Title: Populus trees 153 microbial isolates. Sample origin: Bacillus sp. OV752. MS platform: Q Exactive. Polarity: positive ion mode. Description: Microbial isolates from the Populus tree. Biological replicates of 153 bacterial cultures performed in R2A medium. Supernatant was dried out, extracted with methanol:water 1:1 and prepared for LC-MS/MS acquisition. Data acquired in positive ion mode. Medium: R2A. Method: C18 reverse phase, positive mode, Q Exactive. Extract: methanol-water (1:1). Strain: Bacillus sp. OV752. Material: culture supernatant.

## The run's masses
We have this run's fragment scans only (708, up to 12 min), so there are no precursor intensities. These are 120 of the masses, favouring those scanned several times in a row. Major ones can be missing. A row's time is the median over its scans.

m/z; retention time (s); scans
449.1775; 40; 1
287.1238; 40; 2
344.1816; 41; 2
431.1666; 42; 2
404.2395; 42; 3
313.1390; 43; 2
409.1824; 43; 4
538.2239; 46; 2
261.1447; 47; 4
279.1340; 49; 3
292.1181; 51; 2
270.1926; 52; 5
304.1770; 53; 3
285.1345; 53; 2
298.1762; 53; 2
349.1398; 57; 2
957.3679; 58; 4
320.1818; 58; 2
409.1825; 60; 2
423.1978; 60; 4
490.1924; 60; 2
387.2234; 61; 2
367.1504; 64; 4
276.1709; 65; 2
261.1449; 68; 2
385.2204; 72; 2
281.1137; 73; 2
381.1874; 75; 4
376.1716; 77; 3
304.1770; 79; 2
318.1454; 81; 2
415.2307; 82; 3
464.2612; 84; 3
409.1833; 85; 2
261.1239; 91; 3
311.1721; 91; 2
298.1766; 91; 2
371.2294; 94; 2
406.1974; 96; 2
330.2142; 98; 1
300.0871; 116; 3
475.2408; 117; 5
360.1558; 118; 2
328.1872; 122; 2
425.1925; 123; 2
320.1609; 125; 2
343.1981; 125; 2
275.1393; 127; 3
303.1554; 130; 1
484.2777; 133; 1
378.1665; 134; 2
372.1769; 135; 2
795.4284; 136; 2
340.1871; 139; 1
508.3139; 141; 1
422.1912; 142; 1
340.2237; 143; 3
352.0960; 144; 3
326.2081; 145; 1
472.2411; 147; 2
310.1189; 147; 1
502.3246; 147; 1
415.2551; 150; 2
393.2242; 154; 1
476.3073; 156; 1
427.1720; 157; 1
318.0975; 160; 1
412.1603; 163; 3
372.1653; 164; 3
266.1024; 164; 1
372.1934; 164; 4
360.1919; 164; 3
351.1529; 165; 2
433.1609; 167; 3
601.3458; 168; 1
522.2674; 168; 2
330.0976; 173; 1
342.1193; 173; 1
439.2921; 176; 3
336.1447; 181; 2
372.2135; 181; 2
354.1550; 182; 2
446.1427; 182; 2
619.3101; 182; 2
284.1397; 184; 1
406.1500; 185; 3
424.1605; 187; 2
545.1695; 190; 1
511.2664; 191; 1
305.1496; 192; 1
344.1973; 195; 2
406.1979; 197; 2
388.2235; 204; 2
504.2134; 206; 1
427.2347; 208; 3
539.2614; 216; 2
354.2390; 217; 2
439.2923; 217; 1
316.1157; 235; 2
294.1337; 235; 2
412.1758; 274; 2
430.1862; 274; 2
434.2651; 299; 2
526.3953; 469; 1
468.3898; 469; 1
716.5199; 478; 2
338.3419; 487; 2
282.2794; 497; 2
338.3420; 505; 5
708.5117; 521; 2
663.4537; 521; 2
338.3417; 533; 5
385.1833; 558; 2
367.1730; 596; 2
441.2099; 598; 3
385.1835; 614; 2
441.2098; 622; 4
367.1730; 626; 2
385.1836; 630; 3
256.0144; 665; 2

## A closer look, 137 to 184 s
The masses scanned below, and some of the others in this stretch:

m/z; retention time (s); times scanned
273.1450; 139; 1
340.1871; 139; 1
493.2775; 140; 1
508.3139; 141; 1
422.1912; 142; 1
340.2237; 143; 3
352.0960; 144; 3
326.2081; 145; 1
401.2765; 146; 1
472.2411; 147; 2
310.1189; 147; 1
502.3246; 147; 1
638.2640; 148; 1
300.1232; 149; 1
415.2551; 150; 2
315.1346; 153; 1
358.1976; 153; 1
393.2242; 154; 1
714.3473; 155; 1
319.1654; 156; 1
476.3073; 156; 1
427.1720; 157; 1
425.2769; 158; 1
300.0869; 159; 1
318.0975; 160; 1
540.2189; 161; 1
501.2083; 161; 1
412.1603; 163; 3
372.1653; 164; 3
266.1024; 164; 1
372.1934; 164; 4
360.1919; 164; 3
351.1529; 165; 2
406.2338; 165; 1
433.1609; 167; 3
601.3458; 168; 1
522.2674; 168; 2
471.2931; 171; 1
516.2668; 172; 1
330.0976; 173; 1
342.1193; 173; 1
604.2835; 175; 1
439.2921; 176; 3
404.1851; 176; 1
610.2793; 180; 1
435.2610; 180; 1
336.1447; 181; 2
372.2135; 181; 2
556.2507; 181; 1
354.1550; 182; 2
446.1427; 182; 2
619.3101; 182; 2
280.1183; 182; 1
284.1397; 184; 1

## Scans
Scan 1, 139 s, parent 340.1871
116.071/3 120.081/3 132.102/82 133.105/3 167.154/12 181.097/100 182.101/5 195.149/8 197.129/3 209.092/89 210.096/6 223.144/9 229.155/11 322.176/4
C16H26N3O5+; most likely C16H25N3O5 as [M+H]+. No structure assigned.
Structure candidates for C16H25N3O5 [M+H]+, most likely first: CCC(C)C(NC(=O)C1CCCN1C(=O)C1CCC(=O)N1)C(=O)O (in silico): 0.07; CC(C)CC(NC(=O)C1CCCN1C(=O)C1CCC(=O)N1)C(=O)O (in silico): 0.04; none of these: 0.89
Peak assignments: 229.155 C11H21N2O3+ (loss of C5H5NO2); 223.144 C12H19N2O2+ (loss of C4H7NO3); 209.092 C10H13N2O3+ (loss of C6H13NO2); 195.149 C11H19N2O+ (loss of C5H7NO4); 181.097 C9H13N2O2+ (loss of C7H13NO3); 167.154 C10H19N2+ (loss of C6H7NO5); 132.102 C6H14NO2+

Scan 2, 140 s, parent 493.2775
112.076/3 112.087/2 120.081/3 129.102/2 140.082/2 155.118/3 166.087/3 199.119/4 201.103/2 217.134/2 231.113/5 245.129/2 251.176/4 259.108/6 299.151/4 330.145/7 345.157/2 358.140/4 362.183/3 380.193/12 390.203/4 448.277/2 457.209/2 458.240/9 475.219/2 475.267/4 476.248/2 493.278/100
C23H37N6O6+; most likely C23H36N6O6 as [M+H]+. No structure assigned.
Peak assignments: 493.278 C23H37N6O6+ precursor; 475.267 C23H35N6O5+ (loss of H2O); 458.240 C23H32N5O5+ (loss of H2O + NH3); 390.203 C20H28N3O5+ (loss of C3H9N3O); 380.193 C17H26N5O5+ (loss of C6H11NO); 362.183 C17H24N5O4+ (loss of C6H13NO2); 345.157 C17H21N4O4+ (loss of C6H16N2O2); 330.145 C17H20N3O4+ (loss of C6H17N3O2); 299.151 C16H19N4O2+ (loss of C7H18N2O4); 259.108 C14H15N2O3+; 251.176 C14H23N2O2+; 245.129 C14H17N2O2+; 231.113 C13H15N2O2+; 217.134 C13H17N2O+; 201.103 C12H13N2O+; 199.119 C8H15N4O2+; 166.087 C9H12NO2+; 155.118 C8H15N2O+; 140.082 C6H10N3O+; 129.102 C6H13N2O+; 112.087 C5H10N3+; 112.076 C6H10NO+

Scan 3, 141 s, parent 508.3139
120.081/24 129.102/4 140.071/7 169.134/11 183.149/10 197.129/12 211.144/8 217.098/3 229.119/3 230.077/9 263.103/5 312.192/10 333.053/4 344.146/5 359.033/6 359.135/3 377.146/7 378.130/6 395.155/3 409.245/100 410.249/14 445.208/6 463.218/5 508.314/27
C25H42N5O6+; most likely C25H41N5O6 as [M+H]+. No structure assigned. Class: Polypeptides. This scan alone may not settle the call.
Peak assignments: 508.314 C25H42N5O6+ precursor; 409.245 C20H33N4O5+ (loss of C5H9NO); 312.192 C15H26N3O4+ (loss of C10H16N2O2); 263.103 C13H15N2O4+; 230.077 C8H12N3O5+; 211.144 C11H19N2O2+; 197.129 C10H17N2O2+; 183.149 C10H19N2O+; 169.134 C9H17N2O+; 140.071 C7H10NO2+

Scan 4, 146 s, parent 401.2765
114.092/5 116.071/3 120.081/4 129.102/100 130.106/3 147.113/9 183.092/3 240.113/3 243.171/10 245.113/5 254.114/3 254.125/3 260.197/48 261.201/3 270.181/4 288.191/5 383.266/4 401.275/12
C19H37N4O5+; most likely C19H36N4O5 as [M+H]+. No structure assigned.
Peak assignments: 401.275 C19H37N4O5+ precursor; 383.266 C19H35N4O4+ (loss of H2O); 260.197 C12H26N3O3+ (loss of C7H11NO2); 245.113 C10H17N2O5+ (loss of C9H20N2); 243.171 C12H23N2O3+ (loss of C7H14N2O2); 147.113 C6H15N2O2+; 129.102 C6H13N2O+; 114.092 C6H12NO+

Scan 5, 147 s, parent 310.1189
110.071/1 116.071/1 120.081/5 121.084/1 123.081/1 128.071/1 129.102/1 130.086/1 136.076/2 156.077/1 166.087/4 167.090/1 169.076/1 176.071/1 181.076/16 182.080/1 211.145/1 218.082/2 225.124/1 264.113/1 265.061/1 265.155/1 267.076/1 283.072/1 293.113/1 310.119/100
Best ion formula, uncertain: C17H16N3O3+.
Peak assignments: 310.119 C17H16N3O3+ precursor; 267.076 C15H11N2O3+ (loss of C2H5N); 265.061 C15H9N2O3+ (loss of C2H7N); 264.113 C16H14N3O+ (loss of CH2O2); 218.082 C12H12NO3+ (loss of C5H4N2); 181.076 C12H9N2+ (loss of C5H7NO3); 169.076 C11H9N2+ (loss of C6H7NO3); 166.087 C9H12NO2+ (loss of C8H4N2O); 136.076 C8H10NO+ (loss of C9H6N2O2); 128.071 C6H10NO2+ (loss of C11H6N2O); 123.081 C8H11O+ (loss of C9H5N3O2); 116.071 C5H10NO2+ (loss of C12H6N2O)

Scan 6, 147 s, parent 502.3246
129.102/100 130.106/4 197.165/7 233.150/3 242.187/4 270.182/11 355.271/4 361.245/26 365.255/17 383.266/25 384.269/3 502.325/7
Best ion formula, uncertain: C23H44N5O7+.
Peak assignments: 502.325 C23H44N5O7+ precursor; 383.266 C19H35N4O4+ (loss of C4H9NO3); 361.245 C16H33N4O5+ (loss of C7H11NO2); 355.271 C18H35N4O3+ (loss of C5H9NO4); 270.182 C13H24N3O3+; 197.165 C11H21N2O+; 129.102 C6H13N2O+

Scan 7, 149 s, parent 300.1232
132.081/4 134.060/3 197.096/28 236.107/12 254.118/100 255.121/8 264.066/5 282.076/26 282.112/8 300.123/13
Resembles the [M+H]+ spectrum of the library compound (O=C(O)C(Cc1ccc(O)cc1)NC(C(=O)O)c1ccccc1, m/z 316.1179); the precursor differs by -O. Ion C17H18NO4+, neutral C17H17NO4. The scaffold is a hypothesis.
Peak assignments: 300.123 C17H18NO4+ precursor; 282.112 C17H16NO3+ (loss of H2O); 254.118 C16H16NO2+ (loss of CH2O2); 236.107 C16H14NO+ (loss of CH2O2 + H2O); 197.096 C14H13O+ (loss of C3H5NO3); 134.060 C8H8NO+ (loss of C9H10O3); 132.081 C9H10N+ (loss of C8H8O4)

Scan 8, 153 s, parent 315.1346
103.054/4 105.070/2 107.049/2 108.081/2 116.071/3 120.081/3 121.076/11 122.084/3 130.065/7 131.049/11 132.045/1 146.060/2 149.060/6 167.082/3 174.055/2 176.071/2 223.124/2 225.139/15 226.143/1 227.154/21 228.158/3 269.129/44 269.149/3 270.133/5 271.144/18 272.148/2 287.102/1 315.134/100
C17H19N2O4+; most likely C17H18N2O4 as [M+H]+. No structure assigned.
Peak assignments: 315.134 C17H19N2O4+ precursor; 271.144 C16H19N2O2+ (loss of CO2); 269.129 C16H17N2O2+ (loss of CH2O2); 227.154 C15H19N2+ (loss of C2O4); 225.139 C15H17N2+ (loss of C2H2O4); 176.071 C10H10NO2+ (loss of C7H9NO2); 167.082 C8H11N2O2+ (loss of C9H8O2); 149.060 C9H9O2+ (loss of C8H10N2O2); 146.060 C9H8NO+ (loss of C8H11NO3); 131.049 C9H7O+ (loss of C8H12N2O3); 130.065 C9H8N+ (loss of C8H11NO4); 121.076 C7H9N2+ (loss of C10H10O4); 116.071 C5H10NO2+ (loss of C12H9NO2); 108.081 C7H10N+; 107.049 C7H7O+; 105.070 C8H9+; 103.054 C8H7+

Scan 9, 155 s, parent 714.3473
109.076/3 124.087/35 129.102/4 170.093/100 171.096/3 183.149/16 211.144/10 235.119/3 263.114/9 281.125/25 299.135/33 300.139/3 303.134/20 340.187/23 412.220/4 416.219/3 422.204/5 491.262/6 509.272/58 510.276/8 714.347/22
Low-mass fragments fit 170.093 C7H12N3O2+, 124.087 C6H10N3+.

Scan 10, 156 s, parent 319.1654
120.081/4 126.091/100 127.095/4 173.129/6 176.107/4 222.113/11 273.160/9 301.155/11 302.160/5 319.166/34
C17H23N2O4+; most likely C17H22N2O4 as [M+H]+. No structure assigned. Class: Carboxylic acids and derivatives.
Peak assignments: 319.166 C17H23N2O4+ precursor; 301.155 C17H21N2O3+ (loss of H2O); 273.160 C16H21N2O2+ (loss of CH2O2); 222.113 C12H16NO3+ (loss of C5H7NO); 173.129 C8H17N2O2+ (loss of C9H6O2); 126.091 C7H12NO+ (loss of C10H11NO3)

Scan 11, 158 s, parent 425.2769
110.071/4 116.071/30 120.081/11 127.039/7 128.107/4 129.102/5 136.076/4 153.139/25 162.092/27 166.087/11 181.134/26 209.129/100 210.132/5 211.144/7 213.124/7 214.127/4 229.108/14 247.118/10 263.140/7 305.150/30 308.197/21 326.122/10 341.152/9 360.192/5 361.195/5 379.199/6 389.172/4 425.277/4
C21H37N4O5+; most likely C21H36N4O5 as [M+H]+. No structure assigned.
Peak assignments: 425.277 C21H37N4O5+ precursor; 308.197 C16H26N3O3+ (loss of C5H11NO2); 263.140 C14H19N2O3+ (loss of C7H18N2O2); 229.108 C11H17O5+ (loss of C10H20N4); 213.124 C10H17N2O3+; 211.144 C11H19N2O2+; 209.129 C11H17N2O2+; 181.134 C10H17N2O+; 166.087 C9H12NO2+; 162.092 C10H12NO+; 153.139 C9H17N2+; 129.102 C6H13N2O+; 128.107 C7H14NO+; 127.039 C6H7O3+; 116.071 C5H10NO2+; 110.071 C5H8N3+

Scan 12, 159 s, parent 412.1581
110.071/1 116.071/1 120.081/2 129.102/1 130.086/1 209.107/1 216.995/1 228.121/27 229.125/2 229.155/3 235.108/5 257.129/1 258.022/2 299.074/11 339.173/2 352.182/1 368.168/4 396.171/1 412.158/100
C17H27NNaO9+; most likely C17H27NO9 as [M+Na]+. No structure assigned. Another ion of the same compound would help confirm this.
Peak assignments: 412.158 C17H27NNaO9+ precursor; 368.168 C16H27NNaO7+ (loss of CO2); 299.074 C11H16NaO8+ (loss of C6H11NO); 258.022 C7H9NNaO8+ (loss of C10H18O); 228.121 C9H19NNaO4+ (loss of C8H8O5); 216.995 C5H6NaO8+ (loss of C12H21NO); 116.071 C5H10NO2+

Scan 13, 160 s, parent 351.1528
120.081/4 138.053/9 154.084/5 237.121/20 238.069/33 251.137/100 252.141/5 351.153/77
C15H24N2NaO6+; most likely C15H24N2O6 as [M+Na]+. No structure assigned.
Structure candidates for C15H24N2O6 [M+Na]+, most likely first: CC(C)CC(NC(=O)C1CCCN1C(=O)CCC(=O)O)C(=O)O (in silico): 0.07; CCC(C)C(NC(=O)C1CCCN1C(=O)CCC(=O)O)C(=O)O (in silico): 0.06; none of these: 0.87
Peak assignments: 351.153 C15H24N2NaO6+ precursor; 251.137 C11H20N2NaO3+ (loss of C4H4O3); 238.069 C9H13NNaO5+ (loss of C6H11NO); 237.121 C10H18N2NaO3+ (loss of C5H6O3); 154.084 C6H13NNaO2+ (loss of C9H11NO4); 138.053 C5H9NNaO2+

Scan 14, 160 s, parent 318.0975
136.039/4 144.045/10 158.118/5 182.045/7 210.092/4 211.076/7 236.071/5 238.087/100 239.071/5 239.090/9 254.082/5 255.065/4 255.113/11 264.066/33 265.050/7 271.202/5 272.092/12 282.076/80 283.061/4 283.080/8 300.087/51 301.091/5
C16H16NO6+; most likely C16H15NO6 as [M+H]+. No structure assigned.
Peak assignments: 300.087 C16H14NO5+ (loss of H2O); 283.061 C16H11O5+ (loss of H2O + NH3); 282.076 C16H12NO4+ (loss of 2 H2O); 272.092 C15H14NO4+ (loss of CH2O2); 265.050 C16H9O4+ (loss of 2 H2O + NH3); 264.066 C16H10NO3+ (loss of 3 H2O); 254.082 C15H12NO3+ (loss of CH2O2 + H2O); 239.071 C15H11O3+ (loss of CH5NO3); 238.087 C15H12NO2+ (loss of CH4O4); 236.071 C15H10NO2+; 211.076 C14H11O2+ (loss of C2H5NO4); 182.045 C8H8NO4+ (loss of C8H8O2); 144.045 C9H6NO+ (loss of C7H10O5); 136.039 C7H6NO2+ (loss of C9H10O4)

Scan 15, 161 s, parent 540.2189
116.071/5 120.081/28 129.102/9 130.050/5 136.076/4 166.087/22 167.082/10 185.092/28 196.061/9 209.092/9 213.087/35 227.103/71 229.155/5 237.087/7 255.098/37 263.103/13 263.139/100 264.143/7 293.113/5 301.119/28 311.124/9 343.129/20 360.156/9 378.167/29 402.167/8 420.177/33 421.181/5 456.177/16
Best ion formula, uncertain: C24H34N3O11+.
Peak assignments: 456.177 C23H26N3O7+; 420.177 C20H26N3O7+ (loss of C4H8O4); 402.167 C20H24N3O6+ (loss of C4H10O5); 378.167 C18H24N3O6+ (loss of C6H10O5); 360.156 C18H22N3O5+ (loss of C6H12O6); 343.129 C18H19N2O5+ (loss of C6H15NO6); 311.124 C14H19N2O6+; 301.119 C16H17N2O4+; 293.113 C14H17N2O5+; 263.139 C14H19N2O3+; 263.103 C13H15N2O4+; 255.098 C11H15N2O5+; 237.087 C11H13N2O4+; 229.155 C11H21N2O3+; 227.103 C10H15N2O4+; 213.087 C9H13N2O4+; 209.092 C10H13N2O3+; 196.061 C9H10NO4+; 185.092 C8H13N2O3+; 167.082 C8H11N2O2+; 166.087 C9H12NO2+; 136.076 C8H10NO+; 130.050 C5H8NO3+; 129.102 C6H13N2O+; 116.071 C5H10NO2+

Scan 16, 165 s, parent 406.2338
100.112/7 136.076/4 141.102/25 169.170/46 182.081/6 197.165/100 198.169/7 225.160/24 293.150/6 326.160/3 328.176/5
C21H32N3O5+; most likely C21H31N3O5 as [M+H]+. No structure assigned.
Peak assignments: 293.150 C15H21N2O4+ (loss of C6H11NO); 225.160 C12H21N2O2+ (loss of C9H11NO3); 197.165 C11H21N2O+; 182.081 C9H12NO3+; 169.170 C10H21N2+; 141.102 C7H13N2O+; 100.112 C6H14N+

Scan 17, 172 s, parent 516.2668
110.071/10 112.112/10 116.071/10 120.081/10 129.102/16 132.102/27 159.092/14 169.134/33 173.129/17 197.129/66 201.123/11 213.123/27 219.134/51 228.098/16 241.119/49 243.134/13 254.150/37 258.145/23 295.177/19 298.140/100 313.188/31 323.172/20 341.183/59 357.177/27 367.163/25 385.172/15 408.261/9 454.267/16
C22H38N5O9+; most likely C22H37N5O9 as [M+H]+. No structure assigned. Class: Carboxylic acids and derivatives.
Peak assignments: 454.267 C21H36N5O6+ (loss of CH2O3); 385.172 C16H25N4O7+ (loss of C6H13NO2); 357.177 C15H25N4O6+ (loss of C7H13NO3); 341.183 C15H25N4O5+ (loss of C7H13NO4); 323.172 C15H23N4O4+ (loss of C7H15NO5); 313.188 C14H25N4O4+; 298.140 C13H20N3O5+; 295.177 C14H23N4O3+; 258.145 C11H20N3O4+; 254.150 C12H20N3O3+; 243.134 C11H19N2O4+; 241.119 C11H17N2O4+; 228.098 C9H14N3O4+; 219.134 C9H19N2O4+; 213.123 C10H17N2O3+; 201.123 C9H17N2O3+; 197.129 C10H17N2O2+; 173.129 C8H17N2O2+; 169.134 C9H17N2O+; 159.092 C10H11N2+; 132.102 C6H14NO2+; 129.102 C6H13N2O+; 116.071 C5H10NO2+; 112.112 C7H14N+; 110.071 C5H8N3+

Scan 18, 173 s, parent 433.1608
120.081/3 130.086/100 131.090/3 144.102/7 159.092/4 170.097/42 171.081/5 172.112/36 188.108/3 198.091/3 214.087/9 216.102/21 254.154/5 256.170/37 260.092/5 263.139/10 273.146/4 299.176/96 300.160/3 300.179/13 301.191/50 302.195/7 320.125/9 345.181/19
Ranked ion formulas (unconfirmed): C21H25N2O8+ 0.76. The first would be C21H24N2O8 as [M+H]+. Under C21H25N2O8+: assigned ions: 345.181 C19H25N2O4+, 301.191 C18H25N2O2+, 299.176 C18H23N2O2+, 263.139 C14H19N2O3+, 260.092 C14H14NO4+, 256.170 C17H22NO+, 254.154 C17H20NO+, 216.102 C13H14NO2+, 214.087 C13H12NO2+, 172.112 C12H14N+, 171.081 C12H11O+, 170.097 C12H12N+, 159.092 C10H11N2+, 144.102 C7H14NO2+, 130.086 C6H12NO2+.

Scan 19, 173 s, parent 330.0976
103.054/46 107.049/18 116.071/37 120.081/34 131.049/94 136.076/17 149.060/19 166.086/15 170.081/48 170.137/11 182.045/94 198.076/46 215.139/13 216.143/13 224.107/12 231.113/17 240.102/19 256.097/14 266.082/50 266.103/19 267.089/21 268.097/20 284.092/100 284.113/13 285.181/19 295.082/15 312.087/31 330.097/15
C17H16NO6+; most likely C17H15NO6 as [M+H]+. No structure assigned.
Peak assignments: 330.097 C17H16NO6+ precursor; 312.087 C17H14NO5+ (loss of H2O); 284.092 C16H14NO4+ (loss of CH2O2); 268.097 C16H14NO3+ (loss of CH2O3); 267.089 C16H13NO3+•; 266.082 C16H12NO3+ (loss of CH2O2 + H2O); 256.097 C15H14NO3+ (loss of C2H2O3); 240.102 C15H14NO2+ (loss of C2H2O4); 224.107 C15H14NO+ (loss of C2H2O5); 198.076 C9H12NO4+ (loss of C8H4O2); 182.045 C8H8NO4+ (loss of C9H8O2); 166.086 C9H12NO2+ (loss of C8H4O4); 149.060 C9H9O2+ (loss of C8H7NO4); 136.076 C8H10NO+ (loss of C9H6O5); 131.049 C9H7O+ (loss of C8H9NO5); 116.071 C5H10NO2+; 107.049 C7H7O+; 103.054 C8H7+

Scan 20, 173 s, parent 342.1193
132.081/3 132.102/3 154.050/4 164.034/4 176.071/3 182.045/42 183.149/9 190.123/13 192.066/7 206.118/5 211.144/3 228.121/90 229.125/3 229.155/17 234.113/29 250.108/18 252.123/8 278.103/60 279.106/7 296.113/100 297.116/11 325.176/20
Losses from the precursor: CH2O2 to 296.113, CH2O2 + H2O to 278.103.

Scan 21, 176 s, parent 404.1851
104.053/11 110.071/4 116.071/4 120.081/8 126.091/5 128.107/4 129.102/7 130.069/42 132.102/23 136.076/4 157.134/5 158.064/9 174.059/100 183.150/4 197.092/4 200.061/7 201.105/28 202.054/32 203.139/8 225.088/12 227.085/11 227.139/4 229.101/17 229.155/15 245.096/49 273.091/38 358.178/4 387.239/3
C17H30N3O6S+; most likely C17H29N3O6S as [M+H]+. No structure assigned. Class: Carboxylic acids and derivatives.
Peak assignments: 273.091 C11H17N2O4S+ (loss of C6H13NO2); 245.096 C10H17N2O3S+ (loss of C7H13NO3); 229.155 C11H21N2O3+ (loss of C6H9NO3S); 229.101 C10H17N2O2S+ (loss of C7H13NO4); 227.139 C11H19N2O3+ (loss of C6H11NO3S); 227.085 C10H15N2O2S+ (loss of C7H15NO4); 225.088 C10H13N2O4+ (loss of C7H17NO2S); 203.139 C9H19N2O3+; 202.054 C8H12NO3S+; 201.105 C9H17N2OS+; 197.092 C9H13N2O3+; 174.059 C7H12NO2S+; 158.064 C7H12NOS+; 157.134 C8H17N2O+; 132.102 C6H14NO2+; 130.069 C6H12NS+; 129.102 C6H13N2O+; 128.107 C7H14NO+; 126.091 C7H12NO+; 116.071 C5H10NO2+; 110.071 C5H8N3+; 104.053 C4H10NS+

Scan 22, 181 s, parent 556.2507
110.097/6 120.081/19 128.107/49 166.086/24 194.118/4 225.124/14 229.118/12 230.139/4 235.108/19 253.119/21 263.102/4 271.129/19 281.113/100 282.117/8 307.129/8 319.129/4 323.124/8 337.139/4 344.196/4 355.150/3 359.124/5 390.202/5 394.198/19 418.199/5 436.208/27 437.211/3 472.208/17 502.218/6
C25H38N3O11+; most likely C25H37N3O11 as [M+H]+. No structure assigned.
Peak assignments: 502.218 C25H32N3O8+ (loss of 3 H2O); 472.208 C24H30N3O7+; 436.208 C21H30N3O7+ (loss of C4H8O4); 418.199 C21H28N3O6+ (loss of C4H10O5); 394.198 C19H28N3O6+ (loss of C6H10O5); 390.202 C20H28N3O5+ (loss of C5H10O6); 337.139 C16H21N2O6+; 323.124 C15H19N2O6+; 319.129 C16H19N2O5+; 307.129 C15H19N2O5+; 281.113 C13H17N2O5+; 271.129 C12H19N2O5+; 253.119 C12H17N2O4+; 235.108 C12H15N2O3+; 229.118 C10H17N2O4+; 225.124 C11H17N2O3+; 194.118 C11H16NO2+; 166.086 C9H12NO2+; 128.107 C7H14NO+; 110.097 C7H12N+

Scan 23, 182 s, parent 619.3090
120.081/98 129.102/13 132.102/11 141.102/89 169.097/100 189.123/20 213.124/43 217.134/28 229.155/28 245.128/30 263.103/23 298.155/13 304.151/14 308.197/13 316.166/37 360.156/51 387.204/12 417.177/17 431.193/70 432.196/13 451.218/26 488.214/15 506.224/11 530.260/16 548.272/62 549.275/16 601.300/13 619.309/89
Best ion formula, uncertain: C29H43N6O9+.
Peak assignments: 619.309 C29H43N6O9+ precursor; 601.300 C29H41N6O8+ (loss of H2O); 548.272 C26H38N5O8+ (loss of C3H5NO); 530.260 C26H36N5O7+ (loss of C3H7NO2); 506.224 C23H32N5O8+ (loss of C6H11NO); 488.214 C23H30N5O7+ (loss of C6H13NO2); 451.218 C21H31N4O7+ (loss of C8H12N2O2); 431.193 C21H27N4O6+ (loss of C8H16N2O3); 417.177 C20H25N4O6+; 387.204 C20H27N4O4+; 360.156 C18H22N3O5+; 316.166 C17H22N3O3+; 308.197 C16H26N3O3+; 304.151 C12H22N3O6+; 298.155 C17H20N3O2+; 263.103 C13H15N2O4+; 245.128 C14H17N2O2+; 229.155 C11H21N2O3+; 217.134 C13H17N2O+; 213.124 C10H17N2O3+; 189.123 C8H17N2O3+; 169.097 C8H13N2O2+; 141.102 C7H13N2O+; 132.102 C6H14NO2+; 129.102 C6H13N2O+

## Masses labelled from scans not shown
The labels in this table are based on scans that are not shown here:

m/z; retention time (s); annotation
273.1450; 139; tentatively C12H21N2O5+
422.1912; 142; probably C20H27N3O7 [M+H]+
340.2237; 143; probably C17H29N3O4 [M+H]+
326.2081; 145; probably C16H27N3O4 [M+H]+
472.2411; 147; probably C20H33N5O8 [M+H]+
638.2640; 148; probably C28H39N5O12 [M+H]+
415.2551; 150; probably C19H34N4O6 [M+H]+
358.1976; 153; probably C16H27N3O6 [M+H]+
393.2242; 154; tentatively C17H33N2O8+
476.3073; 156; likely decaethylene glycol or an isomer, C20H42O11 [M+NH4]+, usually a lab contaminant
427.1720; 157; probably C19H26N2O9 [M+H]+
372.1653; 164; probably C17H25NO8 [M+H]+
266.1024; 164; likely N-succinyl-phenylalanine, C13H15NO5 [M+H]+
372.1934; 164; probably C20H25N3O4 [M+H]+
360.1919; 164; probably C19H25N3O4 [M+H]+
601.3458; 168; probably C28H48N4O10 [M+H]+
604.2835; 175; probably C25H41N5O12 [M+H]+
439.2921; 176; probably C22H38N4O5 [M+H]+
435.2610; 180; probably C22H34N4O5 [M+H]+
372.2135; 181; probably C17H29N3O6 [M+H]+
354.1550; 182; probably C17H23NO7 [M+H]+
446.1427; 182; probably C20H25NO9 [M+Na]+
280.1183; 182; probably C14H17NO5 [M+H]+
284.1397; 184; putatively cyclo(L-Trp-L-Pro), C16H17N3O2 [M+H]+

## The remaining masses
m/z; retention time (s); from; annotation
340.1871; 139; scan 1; probably C16H25N3O5 [M+H]+
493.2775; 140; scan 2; probably C23H36N6O6 [M+H]+
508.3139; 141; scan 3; probably C25H41N5O6 [M+H]+
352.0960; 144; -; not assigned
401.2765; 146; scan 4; probably C19H36N4O5 [M+H]+
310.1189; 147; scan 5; tentatively C17H16N3O3+
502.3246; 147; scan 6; tentatively C23H44N5O7+
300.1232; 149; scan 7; probably C17H17NO4 [M+H]+
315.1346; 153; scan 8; probably C17H18N2O4 [M+H]+
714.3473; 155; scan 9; not assigned
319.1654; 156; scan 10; probably C17H22N2O4 [M+H]+
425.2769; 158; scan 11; probably C21H36N4O5 [M+H]+
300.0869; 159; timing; probably [M+H-H2O]+ of the molecule that gives 318.0975 (C16H15NO6)
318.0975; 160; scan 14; probably C16H15NO6 [M+H]+
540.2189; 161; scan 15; tentatively C24H34N3O11+
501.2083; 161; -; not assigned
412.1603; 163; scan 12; probably C17H27NO9 [M+Na]+
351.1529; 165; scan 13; probably C15H24N2O6 [M+Na]+
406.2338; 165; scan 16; probably C21H31N3O5 [M+H]+
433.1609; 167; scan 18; not assigned
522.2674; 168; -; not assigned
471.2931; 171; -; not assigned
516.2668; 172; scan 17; probably C22H37N5O9 [M+H]+
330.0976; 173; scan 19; probably C17H15NO6 [M+H]+
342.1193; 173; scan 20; not assigned
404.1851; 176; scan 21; probably C17H29N3O6S [M+H]+
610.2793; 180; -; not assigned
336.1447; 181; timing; probably [M+H-H2O]+ of the molecule that gives 354.1550 (C17H23NO7)
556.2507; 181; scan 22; probably C25H37N3O11 [M+H]+
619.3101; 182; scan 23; tentatively C29H43N6O9+

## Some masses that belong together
- At 160 s, 2 masses probably come from one molecule, C16H15NO6: 318.0975 [M+H]+ and 300.0869 [M+H-H2O]+.
- At 182 s, 2 masses probably come from one molecule, C17H23NO7: 354.1550 [M+H]+ and 336.1447 [M+H-H2O]+.